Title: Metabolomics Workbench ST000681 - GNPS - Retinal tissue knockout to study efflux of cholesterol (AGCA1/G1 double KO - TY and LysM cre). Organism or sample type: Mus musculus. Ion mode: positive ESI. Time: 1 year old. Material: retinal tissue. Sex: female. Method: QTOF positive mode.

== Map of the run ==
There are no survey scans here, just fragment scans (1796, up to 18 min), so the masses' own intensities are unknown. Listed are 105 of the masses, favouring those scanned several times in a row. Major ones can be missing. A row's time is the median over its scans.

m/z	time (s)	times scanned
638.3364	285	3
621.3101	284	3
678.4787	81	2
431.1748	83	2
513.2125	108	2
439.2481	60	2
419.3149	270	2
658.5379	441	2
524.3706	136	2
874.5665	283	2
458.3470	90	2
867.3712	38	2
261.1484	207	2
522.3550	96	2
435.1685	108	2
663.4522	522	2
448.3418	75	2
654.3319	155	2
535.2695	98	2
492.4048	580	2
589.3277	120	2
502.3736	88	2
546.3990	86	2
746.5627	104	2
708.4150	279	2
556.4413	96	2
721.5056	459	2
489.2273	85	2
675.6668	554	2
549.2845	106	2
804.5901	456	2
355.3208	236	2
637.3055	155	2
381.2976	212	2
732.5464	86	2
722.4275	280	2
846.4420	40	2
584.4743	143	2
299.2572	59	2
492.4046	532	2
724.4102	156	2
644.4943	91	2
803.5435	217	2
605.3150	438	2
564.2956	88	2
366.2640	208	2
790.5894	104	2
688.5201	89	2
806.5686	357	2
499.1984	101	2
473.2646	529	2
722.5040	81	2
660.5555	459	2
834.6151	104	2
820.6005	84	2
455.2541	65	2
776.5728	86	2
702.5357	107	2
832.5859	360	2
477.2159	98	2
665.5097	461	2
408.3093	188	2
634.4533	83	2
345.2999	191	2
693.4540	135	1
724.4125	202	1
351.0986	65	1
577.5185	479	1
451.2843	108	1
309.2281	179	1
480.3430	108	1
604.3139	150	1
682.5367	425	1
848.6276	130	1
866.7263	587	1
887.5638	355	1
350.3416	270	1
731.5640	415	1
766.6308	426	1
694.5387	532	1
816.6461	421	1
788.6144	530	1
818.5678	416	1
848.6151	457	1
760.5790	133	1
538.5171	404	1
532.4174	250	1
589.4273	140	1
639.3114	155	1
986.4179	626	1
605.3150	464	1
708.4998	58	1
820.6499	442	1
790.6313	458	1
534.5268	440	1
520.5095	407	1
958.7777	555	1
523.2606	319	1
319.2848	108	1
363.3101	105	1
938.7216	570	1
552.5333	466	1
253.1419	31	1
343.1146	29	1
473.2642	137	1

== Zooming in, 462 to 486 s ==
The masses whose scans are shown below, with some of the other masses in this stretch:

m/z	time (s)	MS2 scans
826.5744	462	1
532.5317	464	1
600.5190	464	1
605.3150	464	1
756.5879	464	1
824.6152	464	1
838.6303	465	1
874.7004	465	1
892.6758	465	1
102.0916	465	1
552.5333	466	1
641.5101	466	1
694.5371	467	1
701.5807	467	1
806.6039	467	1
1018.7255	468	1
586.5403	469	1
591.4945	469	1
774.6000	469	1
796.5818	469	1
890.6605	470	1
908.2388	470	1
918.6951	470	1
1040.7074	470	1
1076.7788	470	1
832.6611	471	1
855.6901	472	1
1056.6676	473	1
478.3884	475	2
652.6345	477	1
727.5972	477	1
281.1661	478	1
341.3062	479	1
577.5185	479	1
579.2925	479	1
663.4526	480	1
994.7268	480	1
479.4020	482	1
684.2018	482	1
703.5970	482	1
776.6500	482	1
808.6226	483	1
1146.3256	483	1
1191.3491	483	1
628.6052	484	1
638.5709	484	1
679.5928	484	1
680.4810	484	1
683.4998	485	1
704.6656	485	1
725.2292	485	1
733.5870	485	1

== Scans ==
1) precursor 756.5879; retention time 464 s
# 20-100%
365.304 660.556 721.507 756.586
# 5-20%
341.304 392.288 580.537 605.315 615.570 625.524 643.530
Tentative composition C43H83NO7P+.

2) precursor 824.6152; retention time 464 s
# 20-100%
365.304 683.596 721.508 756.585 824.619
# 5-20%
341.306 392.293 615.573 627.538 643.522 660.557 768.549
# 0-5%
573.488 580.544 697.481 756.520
Fragments: 768.549 C43H79NO8P+, 756.585 C43H83NO7P+, 683.596 C45H79O4+, 660.557 C41H74NO5+, 365.304 C23H41O3+, 341.306 C21H41O3+. Level 3: PE 42:4 | C47H86NO8P | [M+H]+.

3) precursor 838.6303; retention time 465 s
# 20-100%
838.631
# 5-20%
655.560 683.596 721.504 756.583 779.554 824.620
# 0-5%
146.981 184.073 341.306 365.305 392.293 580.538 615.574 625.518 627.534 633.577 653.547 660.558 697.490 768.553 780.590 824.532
Neutral losses: C3H9N to 779.554. Tentative composition C46H90NNaO8P+. A better scan would help confirm this. Confidence 0.70.

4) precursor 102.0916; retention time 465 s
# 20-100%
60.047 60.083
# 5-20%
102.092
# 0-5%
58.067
Tentative composition C5H12NO+.

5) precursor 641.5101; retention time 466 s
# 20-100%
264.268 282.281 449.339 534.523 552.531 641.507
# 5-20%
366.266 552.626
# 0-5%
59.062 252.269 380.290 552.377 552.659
Tentative composition C39H70NaO5+. This ion alone may not settle the call. Some main peaks are unassigned, so the spectrum may be mixed.

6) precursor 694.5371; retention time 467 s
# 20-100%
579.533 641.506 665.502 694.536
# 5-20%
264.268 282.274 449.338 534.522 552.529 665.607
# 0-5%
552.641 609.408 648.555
Tentative composition C37H77NO8P+. A better scan would help confirm this.

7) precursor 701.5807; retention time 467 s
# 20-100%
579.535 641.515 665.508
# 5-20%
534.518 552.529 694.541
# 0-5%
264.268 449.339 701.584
Tentative composition C43H77N2O5+. This ion alone may not settle the call. Confidence 0.85.

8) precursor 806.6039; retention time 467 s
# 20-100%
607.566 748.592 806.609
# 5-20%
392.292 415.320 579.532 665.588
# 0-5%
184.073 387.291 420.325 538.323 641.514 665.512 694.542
Tentative composition C47H85NO7P+. Confidence 0.61.

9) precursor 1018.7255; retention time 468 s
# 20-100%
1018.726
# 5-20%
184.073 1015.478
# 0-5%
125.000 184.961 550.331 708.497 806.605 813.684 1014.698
Likely the lipid PC 54:12 (C62H100NO8P, [M+H]+). Confidence 0.89.

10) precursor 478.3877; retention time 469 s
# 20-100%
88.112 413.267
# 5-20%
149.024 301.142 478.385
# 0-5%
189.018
Tentative composition C29H52NO4+. A better scan would help confirm this. Some main peaks are unassigned, so the spectrum may be mixed.

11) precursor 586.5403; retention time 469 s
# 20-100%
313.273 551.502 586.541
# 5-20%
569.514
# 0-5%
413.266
diacylglycerol; DG 16:0_16:0; C35H68O5; [M+NH4]+.

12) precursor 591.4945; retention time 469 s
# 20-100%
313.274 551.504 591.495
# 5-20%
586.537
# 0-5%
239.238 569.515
Appears at about the same time as scan 11, and together they fit one molecule, C35H68O5, as [M+NH4]+ there and [M+Na]+ here. The ion is then C35H68NaO5+.

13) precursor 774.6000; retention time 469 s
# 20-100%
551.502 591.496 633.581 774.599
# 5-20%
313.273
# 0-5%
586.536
Level 3: PE 38:1 | C43H84NO8P | [M+H]+. Only the total of carbons and double bonds is known.

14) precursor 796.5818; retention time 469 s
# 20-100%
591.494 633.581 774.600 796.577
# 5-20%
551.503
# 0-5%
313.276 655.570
Comes out with scan 13, and the two masses fit one molecule, C43H84NO8P, as [M+H]+ there and [M+Na]+ here. That would make the ion C43H84NNaO8P+.

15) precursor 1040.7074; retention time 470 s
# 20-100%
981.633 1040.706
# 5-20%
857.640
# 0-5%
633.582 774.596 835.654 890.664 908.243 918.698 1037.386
Elutes with scan 9, and together they fit one molecule, C62H100NO8P, as [M+H]+ there and [M+Na]+ here. Neutral losses: C3H9N to 981.633. Likely the lipid PC 54:12 (C62H100NO8P, [M+Na]+). Confidence 0.88.

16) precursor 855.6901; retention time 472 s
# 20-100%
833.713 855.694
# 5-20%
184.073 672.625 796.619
Neutral losses: C3H9N to 796.619. Tentative composition C47H97N2NaO7P+. This ion alone may not settle the call.

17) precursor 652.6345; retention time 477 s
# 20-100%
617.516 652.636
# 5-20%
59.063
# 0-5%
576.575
Likely inorganic or metal-containing ion. Confidence 0.80.

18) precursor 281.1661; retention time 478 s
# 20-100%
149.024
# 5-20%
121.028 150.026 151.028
Likely formula C16H22O4 ([M+H]+, ion C16H23O4+). What was isolated is the M+2 isotope of that ion. Confidence 0.81.

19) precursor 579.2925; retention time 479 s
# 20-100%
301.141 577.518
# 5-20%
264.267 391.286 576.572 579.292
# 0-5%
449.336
Tentative composition C32H44NaO8+. Confidence 0.86.

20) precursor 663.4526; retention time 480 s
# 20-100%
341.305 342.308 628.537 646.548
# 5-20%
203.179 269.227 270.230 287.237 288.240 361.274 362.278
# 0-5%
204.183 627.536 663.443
Fragments: 287.237 C20H31O+, 269.227 C20H29+, 203.179 C15H23+. Tentative composition C42H64O4P+.

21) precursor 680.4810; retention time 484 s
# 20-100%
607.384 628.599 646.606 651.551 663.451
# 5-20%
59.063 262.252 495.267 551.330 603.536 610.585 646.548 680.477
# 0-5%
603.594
Likely Tris(2,4-di-tert-butylphenyl)phosphate, CC(C)(C)c1ccc(OP(=O)(Oc2ccc(C(C)(C)C)cc2C(C)(C)C)Oc2ccc(C(C)(C)C)cc2C(C)(C)C)c(C(C)(C)C)c1 (C42H63O4P, [M+NH4]+).

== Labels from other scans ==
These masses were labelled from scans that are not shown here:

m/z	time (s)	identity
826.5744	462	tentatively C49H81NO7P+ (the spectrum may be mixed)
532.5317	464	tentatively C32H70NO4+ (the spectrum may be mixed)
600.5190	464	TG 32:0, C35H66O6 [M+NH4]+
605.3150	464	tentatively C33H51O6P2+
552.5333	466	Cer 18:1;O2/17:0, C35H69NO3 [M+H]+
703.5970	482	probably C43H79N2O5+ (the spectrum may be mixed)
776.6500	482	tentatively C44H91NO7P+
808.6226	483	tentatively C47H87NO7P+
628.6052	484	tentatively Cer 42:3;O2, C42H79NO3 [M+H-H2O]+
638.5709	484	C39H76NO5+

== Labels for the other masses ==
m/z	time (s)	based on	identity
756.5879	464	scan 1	tentatively C43H83NO7P+
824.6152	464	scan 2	PE 42:4, C47H86NO8P [M+H]+
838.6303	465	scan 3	tentatively C46H90NNaO8P+
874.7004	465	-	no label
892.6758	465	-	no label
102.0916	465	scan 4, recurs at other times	tentatively C5H12NO+ (perhaps background, or a peak's tail)
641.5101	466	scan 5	tentatively C39H70NaO5+ (the spectrum may be mixed)
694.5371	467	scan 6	tentatively C37H77NO8P+
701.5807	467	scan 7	tentatively C43H77N2O5+
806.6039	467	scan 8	tentatively C47H85NO7P+
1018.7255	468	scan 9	likely PC 54:12, C62H100NO8P [M+H]+
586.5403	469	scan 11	DG 16:0_16:0, C35H68O5 [M+NH4]+
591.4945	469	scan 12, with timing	probably [M+Na]+ of the molecule that gives 586.5403 (DG 16:0_16:0)
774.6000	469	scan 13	PE 38:1, C43H84NO8P [M+H]+
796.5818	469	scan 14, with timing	probably [M+Na]+ of the molecule that gives 774.6000 (PE 38:1)
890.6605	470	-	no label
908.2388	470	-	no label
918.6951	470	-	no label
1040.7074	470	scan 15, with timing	probably [M+Na]+ of the molecule that gives 1018.7255 (likely PC 54:12)
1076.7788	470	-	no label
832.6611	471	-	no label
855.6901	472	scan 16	tentatively C47H97N2NaO7P+
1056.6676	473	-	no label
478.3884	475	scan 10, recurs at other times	tentatively C29H52NO4+ (the spectrum may be mixed) (perhaps background, or a peak's tail)
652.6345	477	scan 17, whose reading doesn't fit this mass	no label
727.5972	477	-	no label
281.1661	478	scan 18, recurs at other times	perhaps an isotope peak of C16H23O4+ (perhaps background, or a peak's tail)
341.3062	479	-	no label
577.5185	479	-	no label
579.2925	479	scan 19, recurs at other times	tentatively C32H44NaO8+ (perhaps background, or a peak's tail)
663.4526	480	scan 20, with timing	probably [M+H]+ of the molecule that gives 680.4810 (likely Tris(2,4-di-tert-butylphenyl)phosphate), usually a lab contaminant
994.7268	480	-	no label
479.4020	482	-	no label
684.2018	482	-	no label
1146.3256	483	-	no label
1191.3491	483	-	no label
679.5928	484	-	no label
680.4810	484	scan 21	likely Tris(2,4-di-tert-butylphenyl)phosphate, C42H63O4P [M+NH4]+, usually a lab contaminant
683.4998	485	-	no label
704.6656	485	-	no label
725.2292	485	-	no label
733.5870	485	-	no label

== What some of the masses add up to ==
- At 468 s, 2 masses probably come from one molecule, likely PC 54:12 (C62H100NO8P): 1018.7255 [M+H]+ and 1040.7074 [M+Na]+.
- At 469 s, 2 masses probably come from one molecule, DG 16:0_16:0 (C35H68O5): 586.5403 [M+NH4]+ and 591.4945 [M+Na]+.
- At 469 s, 2 masses probably come from one molecule, PE 38:1 (C43H84NO8P): 774.6000 [M+H]+ and 796.5818 [M+Na]+.
- At 484 s, 2 masses probably come from one molecule, likely Tris(2,4-di-tert-butylphenyl)phosphate (C42H63O4P), usually a lab contaminant: 680.4810 [M+NH4]+ and 663.4526 [M+H]+.